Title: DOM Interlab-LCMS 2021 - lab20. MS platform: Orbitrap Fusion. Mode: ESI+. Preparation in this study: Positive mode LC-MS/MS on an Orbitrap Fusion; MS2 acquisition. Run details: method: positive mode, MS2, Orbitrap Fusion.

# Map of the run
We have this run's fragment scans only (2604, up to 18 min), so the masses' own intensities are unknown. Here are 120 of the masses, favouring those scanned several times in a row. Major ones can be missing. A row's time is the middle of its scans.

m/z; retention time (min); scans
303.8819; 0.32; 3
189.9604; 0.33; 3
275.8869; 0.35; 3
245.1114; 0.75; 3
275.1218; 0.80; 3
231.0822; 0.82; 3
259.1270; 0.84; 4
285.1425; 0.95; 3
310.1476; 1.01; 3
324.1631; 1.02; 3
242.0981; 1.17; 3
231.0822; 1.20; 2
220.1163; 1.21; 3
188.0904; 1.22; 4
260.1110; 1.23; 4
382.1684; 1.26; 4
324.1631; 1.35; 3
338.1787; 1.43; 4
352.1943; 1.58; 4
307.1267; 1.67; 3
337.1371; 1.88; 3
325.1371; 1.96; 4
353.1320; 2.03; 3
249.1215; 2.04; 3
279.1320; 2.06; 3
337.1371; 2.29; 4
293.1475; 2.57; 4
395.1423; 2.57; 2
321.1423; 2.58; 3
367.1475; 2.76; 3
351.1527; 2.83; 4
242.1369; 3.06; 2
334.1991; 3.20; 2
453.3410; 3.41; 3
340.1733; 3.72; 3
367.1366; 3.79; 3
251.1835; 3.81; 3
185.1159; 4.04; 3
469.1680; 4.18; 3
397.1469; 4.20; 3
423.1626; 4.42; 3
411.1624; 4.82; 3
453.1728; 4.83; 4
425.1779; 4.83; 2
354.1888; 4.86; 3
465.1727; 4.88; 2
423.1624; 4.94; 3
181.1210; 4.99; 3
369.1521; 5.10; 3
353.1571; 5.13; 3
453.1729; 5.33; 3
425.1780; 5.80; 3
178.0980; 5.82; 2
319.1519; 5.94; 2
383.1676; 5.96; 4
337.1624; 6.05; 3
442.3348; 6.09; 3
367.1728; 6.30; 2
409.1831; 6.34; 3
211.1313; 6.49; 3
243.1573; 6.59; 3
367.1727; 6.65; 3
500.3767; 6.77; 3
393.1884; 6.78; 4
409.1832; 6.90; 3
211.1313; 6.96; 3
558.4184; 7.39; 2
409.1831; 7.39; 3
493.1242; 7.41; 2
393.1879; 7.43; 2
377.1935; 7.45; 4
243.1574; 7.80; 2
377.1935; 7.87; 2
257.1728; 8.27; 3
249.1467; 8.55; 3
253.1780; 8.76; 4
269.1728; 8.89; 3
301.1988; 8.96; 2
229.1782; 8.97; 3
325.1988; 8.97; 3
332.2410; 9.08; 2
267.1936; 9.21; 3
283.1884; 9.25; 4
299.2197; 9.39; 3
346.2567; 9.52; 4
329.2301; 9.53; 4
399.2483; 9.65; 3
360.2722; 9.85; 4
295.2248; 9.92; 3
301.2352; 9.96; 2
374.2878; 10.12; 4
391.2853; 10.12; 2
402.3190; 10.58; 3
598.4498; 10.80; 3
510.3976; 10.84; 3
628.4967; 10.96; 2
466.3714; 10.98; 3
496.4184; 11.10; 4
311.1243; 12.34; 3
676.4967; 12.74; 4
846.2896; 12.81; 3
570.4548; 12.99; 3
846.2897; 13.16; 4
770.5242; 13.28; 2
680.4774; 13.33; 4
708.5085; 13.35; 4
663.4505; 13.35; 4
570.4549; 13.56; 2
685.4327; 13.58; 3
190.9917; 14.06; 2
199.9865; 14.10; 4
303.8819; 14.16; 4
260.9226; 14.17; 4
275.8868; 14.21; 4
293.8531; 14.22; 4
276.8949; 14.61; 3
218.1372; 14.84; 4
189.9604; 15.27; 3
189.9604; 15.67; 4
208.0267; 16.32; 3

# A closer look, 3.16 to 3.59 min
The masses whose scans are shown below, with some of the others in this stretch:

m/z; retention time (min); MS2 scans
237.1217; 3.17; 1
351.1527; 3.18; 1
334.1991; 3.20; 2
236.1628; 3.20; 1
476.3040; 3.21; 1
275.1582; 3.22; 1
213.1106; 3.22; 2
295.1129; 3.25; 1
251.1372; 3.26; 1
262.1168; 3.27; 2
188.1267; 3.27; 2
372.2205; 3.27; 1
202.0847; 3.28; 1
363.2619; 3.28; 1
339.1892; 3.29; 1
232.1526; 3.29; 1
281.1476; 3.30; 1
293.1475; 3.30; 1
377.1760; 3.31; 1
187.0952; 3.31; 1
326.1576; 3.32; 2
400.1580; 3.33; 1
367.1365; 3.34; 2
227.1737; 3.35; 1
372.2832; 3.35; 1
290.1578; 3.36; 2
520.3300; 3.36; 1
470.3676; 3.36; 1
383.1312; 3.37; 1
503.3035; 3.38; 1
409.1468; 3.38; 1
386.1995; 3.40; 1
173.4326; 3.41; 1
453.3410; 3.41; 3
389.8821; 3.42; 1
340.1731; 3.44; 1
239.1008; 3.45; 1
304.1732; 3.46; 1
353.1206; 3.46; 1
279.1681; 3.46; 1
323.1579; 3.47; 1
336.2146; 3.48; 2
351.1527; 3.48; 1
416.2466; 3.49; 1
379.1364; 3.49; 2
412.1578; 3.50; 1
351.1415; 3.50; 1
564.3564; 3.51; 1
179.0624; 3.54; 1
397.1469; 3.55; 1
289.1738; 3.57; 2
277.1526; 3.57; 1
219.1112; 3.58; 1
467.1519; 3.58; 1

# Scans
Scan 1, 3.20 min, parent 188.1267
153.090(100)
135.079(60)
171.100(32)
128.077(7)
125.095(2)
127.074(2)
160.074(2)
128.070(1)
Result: Ion C9H18NO3+, likely [M+NH4]+ of C9H14O3; structure open. Likely class: Lactones.
Possible structures for C9H14O3 [M+NH4]+ (probability): 5-(4-oxopentyl)oxolan-2-one, CC(=O)CCCC1CCC(=O)O1 22%; 6-(3-oxobutyl)oxan-2-one, CC(=O)CCC1CCCC(=O)O1 4%; other 74%
Peaks: 171.100: C9H15O3+ (NH3 lost); 153.090: C9H13O2+ (H2O + NH3 lost); 135.079: C9H11O+ (2 H2O + NH3 lost)

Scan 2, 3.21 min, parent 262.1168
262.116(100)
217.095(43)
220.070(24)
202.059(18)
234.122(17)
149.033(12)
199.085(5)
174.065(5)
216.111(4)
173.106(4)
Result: [M+H]+ of Imazapyr (C13H15N3O3); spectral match. CC(C)C1(C)N=C(c2ncccc2C(=O)O)NC1=O.
Peaks: 262.116: C13H16N3O3+ (precursor); 234.122: C12H16N3O2+ (CO lost); 220.070: C10H10N3O3+ (C3H6 lost); 217.095: C12H13N2O2+ (CH3NO lost); 216.111: C12H14N3O+ (CH2O2 lost); 202.059: C10H8N3O2+ (C3H8O lost); 199.085: C12H11N2O+ (CH5NO2 lost); 174.065: C9H8N3O+ (C4H8O2 lost); 173.106: C11H13N2+ (C2H3NO3 lost); 149.033: C7H5N2O2+ (C6H11NO lost)

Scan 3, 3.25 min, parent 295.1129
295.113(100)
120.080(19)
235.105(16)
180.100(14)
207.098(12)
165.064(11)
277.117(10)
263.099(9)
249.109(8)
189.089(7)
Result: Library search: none. Formula: undetermined.

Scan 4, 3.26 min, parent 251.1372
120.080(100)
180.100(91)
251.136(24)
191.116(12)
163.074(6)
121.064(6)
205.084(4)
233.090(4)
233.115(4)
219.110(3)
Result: Ion formula C13H19N2O3+; adduct and structure open. Likely class: Carboxylic acids and derivatives.
Peaks: 251.136: C13H19N2O3+ (precursor); 205.084: C12H13O3+ (CH6N2 lost); 191.116: C11H15N2O+ (C2H4O2 lost); 180.100: C10H14NO2+ (C3H5NO lost); 163.074: C10H11O2+ (C3H8N2O lost); 121.064: C8H9O+ (C5H10N2O2 lost); 120.080: C8H10N+ (C5H9NO3 lost)

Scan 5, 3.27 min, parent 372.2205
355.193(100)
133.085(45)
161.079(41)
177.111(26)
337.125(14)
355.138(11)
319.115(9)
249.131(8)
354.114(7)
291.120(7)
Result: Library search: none. Formula candidates: C15H34NO9+ 0.83. The first would be C15H30O9 as [M+NH4]+. If C15H34NO9+: fragment formulas: 355.193 C15H31O9+, 177.111 C8H17O4+, 161.079 C7H13O4+, 133.085 C6H13O3+. Neutral losses: NH3 to 355.193.

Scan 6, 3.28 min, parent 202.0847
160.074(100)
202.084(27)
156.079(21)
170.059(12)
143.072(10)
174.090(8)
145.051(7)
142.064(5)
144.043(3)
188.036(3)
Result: Ion formula C12H12NO2+; adduct and structure open. Likely class: Indoles and derivatives.
Peaks: 202.084: C12H12NO2+ (precursor); 174.090: C11H12NO+ (CO lost); 170.059: C11H8NO+ (CH4O lost); 160.074: C10H10NO+ (C2H2O lost); 156.079: C11H10N+ (CH2O2 lost); 143.072: C10H9N+•; 142.064: C10H8N+ (C2H4O2 lost)

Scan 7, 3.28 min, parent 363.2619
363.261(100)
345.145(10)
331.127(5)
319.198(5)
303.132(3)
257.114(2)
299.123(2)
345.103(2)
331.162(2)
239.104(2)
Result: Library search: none. Formula: undetermined.

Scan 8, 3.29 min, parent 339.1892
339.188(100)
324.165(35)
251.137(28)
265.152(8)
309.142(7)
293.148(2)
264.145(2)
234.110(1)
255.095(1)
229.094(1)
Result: Tentative composition C17H27N2O5+.
Peaks: 339.188: C17H27N2O5+ (precursor); 324.165: C16H24N2O5+•; 309.142: C15H21N2O5+ (C2H6 lost); 265.152: C14H21N2O3+ (C3H6O2 lost); 251.137: C13H19N2O3+ (C4H8O2 lost)

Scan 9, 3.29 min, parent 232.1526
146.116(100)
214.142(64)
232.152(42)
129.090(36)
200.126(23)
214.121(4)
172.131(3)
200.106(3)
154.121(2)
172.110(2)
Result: Ion formula C11H22NO4+; adduct and structure open.
Peaks: 232.152: C11H22NO4+ (precursor); 214.142: C11H20NO3+ (H2O lost); 200.126: C10H18NO3+ (CH4O lost); 146.116: C7H16NO2+ (C4H6O2 lost); 129.090: C7H13O2+ (C4H9NO2 lost)

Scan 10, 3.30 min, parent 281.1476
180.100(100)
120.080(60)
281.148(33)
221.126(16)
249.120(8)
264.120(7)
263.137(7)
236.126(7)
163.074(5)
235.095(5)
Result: Ion C14H21N2O4+, likely [M+H]+ of C14H20N2O4; structure open. Likely class: Carboxylic acids and derivatives.
Possible structures for C14H20N2O4 [M+H]+ (probability): COC(=O)C(Cc1ccccc1)NC(=O)C(N)C(C)O (in silico) 17%; other 83%
Peaks: 281.148: C14H21N2O4+ (precursor); 264.120: C14H18NO4+ (NH3 lost); 263.137: C14H19N2O3+ (H2O lost); 236.126: C13H18NO3+ (CH3NO lost); 235.095: C13H15O4+ (CH6N2 lost); 221.126: C12H17N2O2+ (C2H4O2 lost); 180.100: C10H14NO2+ (C4H7NO2 lost); 163.074: C10H11O2+ (C4H10N2O2 lost); 120.080: C8H10N+ (C6H11NO4 lost)

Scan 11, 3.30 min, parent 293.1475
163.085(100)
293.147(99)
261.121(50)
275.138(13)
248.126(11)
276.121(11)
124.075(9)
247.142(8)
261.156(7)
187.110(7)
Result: Ion formula C15H21N2O4+; adduct and structure open.
Peaks: 293.147: C15H21N2O4+ (precursor); 276.121: C15H18NO4+ (NH3 lost); 261.121: C14H17N2O3+ (CH4O lost); 248.126: C14H18NO3+ (CH3NO lost); 247.142: C14H19N2O2+ (CH2O2 lost); 187.110: C13H15O+ (C2H6N2O3 lost); 163.085: C9H11N2O+ (C6H10O3 lost); 124.075: C7H10NO+ (C8H11NO3 lost)

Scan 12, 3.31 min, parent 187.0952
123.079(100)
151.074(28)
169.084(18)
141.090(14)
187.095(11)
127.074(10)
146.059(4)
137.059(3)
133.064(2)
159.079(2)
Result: Ion C9H15O4+, likely [M+H]+ of C9H14O4; structure open.
Possible structures for C9H14O4 [M+H]+ (probability): 3-(7-oxooxepan-2-yl)propanoic acid, O=C(O)CCC1CCCCC(=O)O1 6%; other 94%
Peaks: 187.095: C9H15O4+ (precursor); 169.084: C9H13O3+ (H2O lost); 151.074: C9H11O2+ (2 H2O lost); 141.090: C8H13O2+ (CH2O2 lost); 127.074: C7H11O2+ (C2H4O2 lost); 123.079: C8H11O+ (CH2O2 + H2O lost)

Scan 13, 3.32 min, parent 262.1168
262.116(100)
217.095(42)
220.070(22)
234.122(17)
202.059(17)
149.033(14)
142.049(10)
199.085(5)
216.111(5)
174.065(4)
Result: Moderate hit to Imazapyr, CC(C)C1(C)N=C(c2ncccc2C(=O)O)NC1=O; C13H15N3O3 as [M+H]+. The formula is firmer than the structure.
Peaks: 262.116: C13H16N3O3+ (precursor); 234.122: C12H16N3O2+ (CO lost); 220.070: C10H10N3O3+ (C3H6 lost); 217.095: C12H13N2O2+ (CH3NO lost); 216.111: C12H14N3O+ (CH2O2 lost); 202.059: C10H8N3O2+ (C3H8O lost); 199.085: C12H11N2O+ (CH5NO2 lost); 174.065: C9H8N3O+ (C4H8O2 lost); 149.033: C7H5N2O2+ (C6H11NO lost)

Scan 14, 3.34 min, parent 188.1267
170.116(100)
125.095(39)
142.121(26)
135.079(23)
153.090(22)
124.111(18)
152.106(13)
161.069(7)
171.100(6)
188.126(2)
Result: Ion C9H18NO3+, likely [M+H]+ of C9H17NO3; structure open. Likely class: Fatty Acyls.
Possible structures for C9H17NO3 [M+H]+ (probability): 9-amino-9-oxononanoic acid, NC(=O)CCCCCCCC(=O)O 52%; 8-amino-7-oxononanoic acid, CC(N)C(=O)CCCCCC(=O)O 7%; 8-amino-2-methyl-8-oxooctanoic acid, CC(CCCCCC(N)=O)C(=O)O 5%; other 36%
Peaks: 188.126: C9H18NO3+ (precursor); 171.100: C9H15O3+ (NH3 lost); 170.116: C9H16NO2+ (H2O lost); 153.090: C9H13O2+ (H2O + NH3 lost); 152.106: C9H14NO+ (2 H2O lost); 142.121: C8H16NO+ (CH2O2 lost); 135.079: C9H11O+ (2 H2O + NH3 lost); 125.095: C8H13O+ (CH5NO2 lost); 124.111: C8H14N+ (CH2O2 + H2O lost)

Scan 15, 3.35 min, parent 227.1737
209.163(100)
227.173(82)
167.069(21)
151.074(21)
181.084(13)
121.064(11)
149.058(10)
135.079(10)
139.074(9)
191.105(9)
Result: Ion formula C12H23N2O2+; adduct and structure open.
Peaks: 227.173: C12H23N2O2+ (precursor); 209.163: C12H21N2O+ (H2O lost); 139.074: C8H11O2+ (C4H12N2 lost); 135.079: C9H11O+; 121.064: C8H9O+

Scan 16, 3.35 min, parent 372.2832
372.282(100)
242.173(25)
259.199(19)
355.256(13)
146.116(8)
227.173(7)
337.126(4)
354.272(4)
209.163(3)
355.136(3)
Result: Ion C19H38N3O4+, likely [M+H]+ of C19H37N3O4; structure open.
Peaks: 372.282: C19H38N3O4+ (precursor); 355.256: C19H35N2O4+ (NH3 lost); 354.272: C19H36N3O3+ (H2O lost); 259.199: C13H27N2O3+ (C6H11NO lost); 242.173: C13H24NO3+ (C6H14N2O lost); 227.173: C12H23N2O2+ (C7H15NO2 lost); 209.163: C12H21N2O+ (C7H17NO3 lost); 146.116: C7H16NO2+

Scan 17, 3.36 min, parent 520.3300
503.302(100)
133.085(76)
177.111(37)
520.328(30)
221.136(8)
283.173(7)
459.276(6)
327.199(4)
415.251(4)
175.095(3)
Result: [M+NH4]+ of C22H46O12, probably undecaethylene glycol, OCCOCCOCCOCCOCCOCCOCCOCCOCCOCCOCCO. Likely class: Organooxygen compounds.
Possible structures for C22H46O12 [M+NH4]+ (probability): undecaethylene glycol, OCCOCCOCCOCCOCCOCCOCCOCCOCCOCCOCCO 83%; other 17%
Peaks: 520.328: C22H50NO12+ (precursor); 503.302: C22H47O12+ (NH3 lost); 459.276: C20H43O11+ (*OCCOCCOCCOCCOCCOCCOCCOCCOCCOCCO); 415.251: C18H39O10+ (*OCCOCCOCCOCCOCCOCCOCCOCCOCCO); 327.199: C14H31O8+ (*OCCOCCOCCOCCOCCOCCOCCO); 283.173: C12H27O7+ (*OCCOCCOCCOCCOCCOCCO); 221.136: C10H21O5+ (*CCOCCOCCOCCOCCO); 177.111: C8H17O4+ (*CCOCCOCCOCCO); 133.085: C6H13O3+ (*CCOCCOCCO)

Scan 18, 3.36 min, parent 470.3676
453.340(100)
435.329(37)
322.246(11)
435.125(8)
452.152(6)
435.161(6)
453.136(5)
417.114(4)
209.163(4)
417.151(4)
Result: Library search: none. Formula: undetermined. Neutral losses: NH3 to 453.340, H2O + NH3 to 435.329.

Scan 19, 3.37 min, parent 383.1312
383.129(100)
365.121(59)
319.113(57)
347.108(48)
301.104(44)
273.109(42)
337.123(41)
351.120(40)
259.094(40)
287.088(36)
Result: Ion formula C18H23O9+; adduct and structure open.
Peaks: 383.129: C18H23O9+ (precursor); 301.104: C17H17O5+; 287.088: C16H15O5+; 273.109: C16H17O4+ (C2H6O5 lost); 259.094: C15H15O4+ (C3H8O5 lost)

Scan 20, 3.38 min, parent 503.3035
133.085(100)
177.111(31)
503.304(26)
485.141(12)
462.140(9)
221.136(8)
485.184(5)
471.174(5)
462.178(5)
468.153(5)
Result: Comes out with scan 17, and together they fit one molecule, C22H46O12, as [M+NH4]+ there and [M+H]+ here. [M+H]+ of C22H46O12, probably undecaethylene glycol, OCCOCCOCCOCCOCCOCCOCCOCCOCCOCCOCCO. Likely class: Organooxygen compounds.
Possible structures for C22H46O12 [M+H]+ (probability): undecaethylene glycol, OCCOCCOCCOCCOCCOCCOCCOCCOCCOCCOCCO 83%; other 17%
Peaks: 503.304: C22H47O12+ (precursor); 221.136: C10H21O5+ (*CCOCCOCCOCCOCCO); 177.111: C8H17O4+ (*CCOCCOCCOCCO); 133.085: C6H13O3+ (*CCOCCOCCO)

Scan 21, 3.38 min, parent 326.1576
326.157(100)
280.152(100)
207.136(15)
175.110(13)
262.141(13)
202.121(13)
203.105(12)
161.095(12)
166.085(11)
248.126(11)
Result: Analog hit: 3-Pyrrolidineacetic acid, 2-carboxy-4-[(1Z,3E,5R)-5-carboxy-1-methyl-1,3-hexadien-1-yl]-, (2S,3S,4S)- | CC(=CC=CC(C)C(=O)O)C1CNC(C(=O)O)C1CC(=O)O | [M+H]+ | delta +14.0157 | +CH2. Likely C16H23NO6, observed as [M+H]+. Treat the relationship as a lead only.
Peaks: 326.157: C16H24NO6+ (precursor); 280.152: C15H22NO4+ (CH2O2 lost); 262.141: C15H20NO3+ (CH2O2 + H2O lost); 248.126: C14H18NO3+ (C2H6O3 lost); 207.136: C13H19O2+ (C3H5NO4 lost); 203.105: C13H15O2+ (C3H9NO4 lost); 202.121: C13H16NO+ (C3H8O5 lost); 175.110: C12H15O+ (C4H9NO5 lost); 166.085: C9H12NO2+ (C7H12O4 lost); 161.095: C11H13O+ (C5H11NO5 lost)

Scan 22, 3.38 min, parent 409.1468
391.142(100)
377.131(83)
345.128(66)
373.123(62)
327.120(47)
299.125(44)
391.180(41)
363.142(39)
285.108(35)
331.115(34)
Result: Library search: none. Formula: undetermined. Neutral losses: CH2O2 to 363.142.

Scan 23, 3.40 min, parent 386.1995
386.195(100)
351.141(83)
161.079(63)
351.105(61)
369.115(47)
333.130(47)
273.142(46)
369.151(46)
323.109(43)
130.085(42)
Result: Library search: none. Formula: undetermined. Fragments with one fitting formula: 161.079 C7H13O4+, 130.085 C6H12NO2+.

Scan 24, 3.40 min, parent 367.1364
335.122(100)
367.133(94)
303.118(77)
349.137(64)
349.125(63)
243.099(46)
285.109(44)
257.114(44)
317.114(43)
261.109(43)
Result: Ion C18H23O8+, likely [M+H]+ of C18H22O8; structure open.
Peaks: 367.133: C18H23O8+ (precursor); 349.125: C18H21O7+ (H2O lost); 285.109: C17H17O4+; 261.109: C15H17O4+ (C3H6O4 lost); 257.114: C16H17O3+ (C2H6O5 lost); 243.099: C15H15O3+ (C3H8O5 lost)

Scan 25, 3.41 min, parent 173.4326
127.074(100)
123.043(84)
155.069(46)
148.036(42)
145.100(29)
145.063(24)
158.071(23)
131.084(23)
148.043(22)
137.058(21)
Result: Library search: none. Formula: undetermined.

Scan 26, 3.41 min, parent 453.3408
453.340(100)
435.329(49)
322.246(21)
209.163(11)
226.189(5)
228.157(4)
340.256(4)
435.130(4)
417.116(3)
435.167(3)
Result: Ion C24H45N4O4+, likely [M+H]+ of C24H44N4O4; structure open.
Possible structures for C24H44N4O4 [M+H]+ (probability): O=C1CCCCCNC(=O)CCCCCNC(=O)CCCCCNC(=O)CCCCCN1 34%; CC1CCCC(=O)NCCCCCC(=O)NCCCCCC(=O)NCCCCCC(=O)N1 (in silico) 5%; other 61%
Peaks: 453.340: C24H45N4O4+ (precursor); 435.329: C24H43N4O3+ (H2O lost); 340.256: C18H34N3O3+ (C6H11NO lost); 322.246: C18H32N3O2+ (C6H13NO2 lost); 228.157: C12H22NO3+; 226.189: C12H24N3O+; 209.163: C12H21N2O+

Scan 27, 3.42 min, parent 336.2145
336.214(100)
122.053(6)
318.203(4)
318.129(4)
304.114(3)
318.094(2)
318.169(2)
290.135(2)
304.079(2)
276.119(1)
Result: Tentative composition C19H30NO4+. This scan alone may not settle the call.

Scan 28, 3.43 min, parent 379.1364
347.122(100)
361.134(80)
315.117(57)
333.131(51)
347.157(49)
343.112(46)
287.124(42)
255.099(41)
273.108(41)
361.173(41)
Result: Ion formula C19H23O8+; adduct and structure open.

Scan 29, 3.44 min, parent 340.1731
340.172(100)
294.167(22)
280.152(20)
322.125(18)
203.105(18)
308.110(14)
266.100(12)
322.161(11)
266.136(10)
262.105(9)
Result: Ion formula C17H26NO6+; adduct and structure open.
Peaks: 340.172: C17H26NO6+ (precursor); 322.161: C17H24NO5+ (H2O lost); 294.167: C16H24NO4+ (CH2O2 lost); 280.152: C15H22NO4+ (C2H4O2 lost); 266.136: C14H20NO4+ (C3H6O2 lost); 266.100: C13H16NO5+ (C4H10O lost); 262.105: C14H16NO4+; 203.105: C13H15O2+ (C4H11NO4 lost)

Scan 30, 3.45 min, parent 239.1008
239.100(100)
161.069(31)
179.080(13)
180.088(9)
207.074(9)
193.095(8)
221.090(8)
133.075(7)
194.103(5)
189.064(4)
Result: Ion formula C11H15N2O4+; adduct and structure open.
Peaks: 239.100: C11H15N2O4+ (precursor); 221.090: C11H13N2O3+ (H2O lost); 207.074: C10H11N2O3+ (CH4O lost); 194.103: C10H14N2O2+•; 193.095: C10H13N2O2+ (CH2O2 lost); 189.064: C10H9N2O2+; 180.088: C9H12N2O2+•; 179.080: C9H11N2O2+ (C2H4O2 lost); 161.069: C9H9N2O+ (C2H6O3 lost); 133.075: C8H9N2+ (C3H6O4 lost)

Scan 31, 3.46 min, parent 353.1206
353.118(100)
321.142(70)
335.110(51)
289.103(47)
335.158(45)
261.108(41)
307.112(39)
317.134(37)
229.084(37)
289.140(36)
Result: Ion C17H21O8+, likely [M+H]+ of C17H20O8; structure open.
Peaks: 353.118: C17H21O8+ (precursor); 335.110: C17H19O7+ (H2O lost); 229.084: C14H13O3+ (C3H8O5 lost)

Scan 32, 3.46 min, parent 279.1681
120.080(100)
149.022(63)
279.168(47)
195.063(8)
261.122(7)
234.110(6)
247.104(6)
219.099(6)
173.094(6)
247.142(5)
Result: Tentative composition C15H23N2O3+. Likely class: Carboxylic acids and derivatives.
Peaks: 279.168: C15H23N2O3+ (precursor); 247.142: C14H19N2O2+ (CH4O lost); 234.110: C13H16NO3+ (C2H7N lost); 219.099: C13H15O3+ (C2H8N2 lost); 173.094: C12H13O+ (C3H10N2O2 lost); 149.022: C8H5O3+ (C7H18N2 lost); 120.080: C8H10N+ (C7H13NO3 lost)

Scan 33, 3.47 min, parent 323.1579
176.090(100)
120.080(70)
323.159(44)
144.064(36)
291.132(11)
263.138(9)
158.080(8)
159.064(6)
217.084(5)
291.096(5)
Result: [M+H]+ of C16H22N2O5; probably COC(=O)CCC(NC(=O)C(N)Cc1ccccc1)C(=O)OC or a near isomer. Likely class: Carboxylic acids and derivatives.
Peaks: 323.159: C16H23N2O5+ (precursor); 291.132: C15H19N2O4+ (CH4O lost); 263.138: C14H19N2O3+ (C2H4O2 lost); 217.084: C13H13O3+ (C3H10N2O2 lost); 176.090: C7H14NO4+ (C9H9NO lost); 159.064: C7H11O4+ (C9H12N2O lost); 158.080: C7H12NO3+ (C9H11NO2 lost); 144.064: C6H10NO3+ (C10H13NO2 lost); 120.080: C8H10N+

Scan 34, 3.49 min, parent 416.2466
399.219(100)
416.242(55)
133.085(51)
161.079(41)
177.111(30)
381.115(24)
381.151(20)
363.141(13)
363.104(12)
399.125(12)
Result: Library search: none. Formula candidates: C17H38NO10+ 0.41. Neutral losses: NH3 to 399.219. Fragments with one fitting formula: 161.079 C7H13O4+, 133.085 C6H13O3+.

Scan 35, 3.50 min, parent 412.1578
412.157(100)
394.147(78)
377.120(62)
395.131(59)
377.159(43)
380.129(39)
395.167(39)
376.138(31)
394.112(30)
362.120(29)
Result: Tentative composition C19H26NO9+.
Peaks: 412.157: C19H26NO9+ (precursor); 395.131: C19H23O9+ (NH3 lost); 394.147: C19H24NO8+ (H2O lost); 377.120: C19H21O8+ (H2O + NH3 lost); 362.120: C18H20NO7+

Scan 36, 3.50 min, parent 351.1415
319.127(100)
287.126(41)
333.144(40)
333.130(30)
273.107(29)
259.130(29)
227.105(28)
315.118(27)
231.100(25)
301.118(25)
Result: Ion C18H23O7+, likely [M+H]+ of C18H22O7; structure open.
Peaks: 333.130: C18H21O6+ (H2O lost); 287.126: C17H19O4+ (CH2O2 + H2O lost); 259.130: C16H19O3+ (C2H4O4 lost); 231.100: C14H15O3+ (C4H8O4 lost); 227.105: C15H15O2+ (C3H8O5 lost)

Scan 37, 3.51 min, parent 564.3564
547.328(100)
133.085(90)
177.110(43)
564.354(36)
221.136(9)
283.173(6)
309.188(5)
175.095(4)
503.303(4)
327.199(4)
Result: [M+NH4]+ of C24H50O13, probably dodecaethylene glycol, OCCOCCOCCOCCOCCOCCOCCOCCOCCOCCOCCOCCO. Likely class: Organooxygen compounds.
Possible structures for C24H50O13 [M+NH4]+ (probability): dodecaethylene glycol, OCCOCCOCCOCCOCCOCCOCCOCCOCCOCCOCCOCCO 79%; other 21%
Peaks: 564.354: C24H54NO13+ (precursor); 547.328: C24H51O13+ (NH3 lost); 503.303: C22H47O12+ (*OCCOCCOCCOCCOCCOCCOCCOCCOCCOCCOCCO); 327.199: C14H31O8+ (*OCCOCCOCCOCCOCCOCCOCCO); 309.188: C14H29O7+ (*CCOCCOCCOCCOCCOCCOCCO); 283.173: C12H27O7+ (*OCCOCCOCCOCCOCCOCCO); 221.136: C10H21O5+ (*CCOCCOCCOCCOCCO); 177.110: C8H17O4+ (*CCOCCOCCOCCO); 175.095: C8H15O4+; 133.085: C6H13O3+ (*CCOCCOCCO)

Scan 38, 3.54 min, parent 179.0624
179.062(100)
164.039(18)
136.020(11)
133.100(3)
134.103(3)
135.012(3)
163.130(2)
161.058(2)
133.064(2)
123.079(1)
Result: Ion C9H11N2S+, likely [M+H]+ of C9H10N2S; structure open.
Possible structures for C9H10N2S [M+H]+ (probability): N,N-dimethyl-1,3-benzothiazol-2-amine, CN(C)c1nc2ccccc2s1 25%; other 75%
Peaks: 179.062: C9H11N2S+ (precursor); 164.039: C8H8N2S+•; 136.020: C7H6NS+ (C2H5N lost); 135.012: C7H5NS+•

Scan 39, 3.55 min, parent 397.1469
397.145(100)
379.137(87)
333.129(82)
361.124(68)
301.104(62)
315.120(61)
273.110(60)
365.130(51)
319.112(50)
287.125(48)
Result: Ion C19H25O9+, likely [M+H]+ of C19H24O9; structure open.
Peaks: 397.145: C19H25O9+ (precursor); 333.129: C18H21O6+ (CH2O2 + H2O lost); 315.120: C18H19O5+; 301.104: C17H17O5+; 287.125: C17H19O4+ (C2H6O5 lost); 273.110: C16H17O4+ (C3H8O5 lost)

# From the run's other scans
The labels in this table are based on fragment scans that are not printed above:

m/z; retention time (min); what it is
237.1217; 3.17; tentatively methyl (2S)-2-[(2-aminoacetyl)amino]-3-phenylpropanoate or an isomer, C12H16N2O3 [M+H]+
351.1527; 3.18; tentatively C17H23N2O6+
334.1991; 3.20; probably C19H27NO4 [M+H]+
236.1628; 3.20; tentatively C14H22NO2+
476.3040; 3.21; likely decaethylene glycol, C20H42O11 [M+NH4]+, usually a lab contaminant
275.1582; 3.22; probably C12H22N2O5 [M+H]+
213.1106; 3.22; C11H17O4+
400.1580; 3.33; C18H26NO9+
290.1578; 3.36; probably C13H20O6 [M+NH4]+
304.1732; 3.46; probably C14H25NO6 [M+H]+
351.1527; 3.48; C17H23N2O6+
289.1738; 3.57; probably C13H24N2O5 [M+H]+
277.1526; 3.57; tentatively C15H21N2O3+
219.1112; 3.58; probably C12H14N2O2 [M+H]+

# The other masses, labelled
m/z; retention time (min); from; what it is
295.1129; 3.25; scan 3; not assigned
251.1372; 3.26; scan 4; C13H19N2O3+
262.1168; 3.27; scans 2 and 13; putatively Imazapyr, C13H15N3O3 [M+H]+
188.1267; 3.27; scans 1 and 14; probably C9H14O3 [M+NH4]+
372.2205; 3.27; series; likely a PEG-type polymer or detergent, in a series 44.026 Da apart in neutral mass
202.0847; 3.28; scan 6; C12H12NO2+
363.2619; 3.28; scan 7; not assigned
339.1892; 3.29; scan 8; tentatively C17H27N2O5+
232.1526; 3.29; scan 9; C11H22NO4+
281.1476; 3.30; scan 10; probably C14H20N2O4 [M+H]+
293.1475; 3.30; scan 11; C15H21N2O4+
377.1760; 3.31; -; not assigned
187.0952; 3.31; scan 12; probably C9H14O4 [M+H]+
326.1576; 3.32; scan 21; probably C16H23NO6 [M+H]+
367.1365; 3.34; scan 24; probably C18H22O8 [M+H]+
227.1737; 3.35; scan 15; C12H23N2O2+
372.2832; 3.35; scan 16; probably C19H37N3O4 [M+H]+
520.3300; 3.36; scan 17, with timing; probably [M+NH4]+ of the molecule that gives 503.3035 (likely undecaethylene glycol), usually a lab contaminant
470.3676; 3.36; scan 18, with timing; probably [M+NH4]+ of the molecule that gives 453.3410 (C24H44N4O4)
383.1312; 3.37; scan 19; C18H23O9+
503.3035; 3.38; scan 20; likely undecaethylene glycol, C22H46O12 [M+H]+, usually a lab contaminant
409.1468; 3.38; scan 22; not assigned
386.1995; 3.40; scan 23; not assigned
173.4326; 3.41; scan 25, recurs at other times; not assigned (perhaps background, or a peak's tail)
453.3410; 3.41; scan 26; probably C24H44N4O4 [M+H]+
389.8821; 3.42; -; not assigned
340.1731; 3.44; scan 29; C17H26NO6+
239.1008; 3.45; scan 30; C11H15N2O4+
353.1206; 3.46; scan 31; probably C17H20O8 [M+H]+
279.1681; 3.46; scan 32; tentatively C15H23N2O3+
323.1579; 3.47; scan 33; likely COC(=O)CCC(NC(=O)C(N)Cc1ccccc1)C(=O)OC or an isomer, C16H22N2O5 [M+H]+
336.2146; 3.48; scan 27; tentatively C19H30NO4+
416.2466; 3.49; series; likely a PEG-type polymer or detergent, in a series 44.026 Da apart in neutral mass
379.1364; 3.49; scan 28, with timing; probably [M+H-H2O]+ of the molecule that gives 397.1469 (C19H24O9)
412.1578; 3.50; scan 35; tentatively C19H26NO9+
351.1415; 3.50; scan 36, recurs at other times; probably C18H22O7 [M+H]+ (perhaps background, or a peak's tail)
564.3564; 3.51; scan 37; likely dodecaethylene glycol, C24H50O13 [M+NH4]+, usually a lab contaminant
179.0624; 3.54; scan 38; probably C9H10N2S [M+H]+
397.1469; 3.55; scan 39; probably C19H24O9 [M+H]+
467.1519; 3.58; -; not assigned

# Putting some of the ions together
- At 3.38 min, 2 masses probably come from one molecule, likely undecaethylene glycol (C22H46O12), usually a lab contaminant: 503.3035 [M+H]+ and 520.3300 [M+NH4]+.
- At 3.41 min, 2 masses probably come from one molecule, C24H44N4O4: 453.3410 [M+H]+ and 470.3676 [M+NH4]+.
- At 3.55 min, 2 masses probably come from one molecule, C19H24O9: 397.1469 [M+H]+ and 379.1364 [M+H-H2O]+.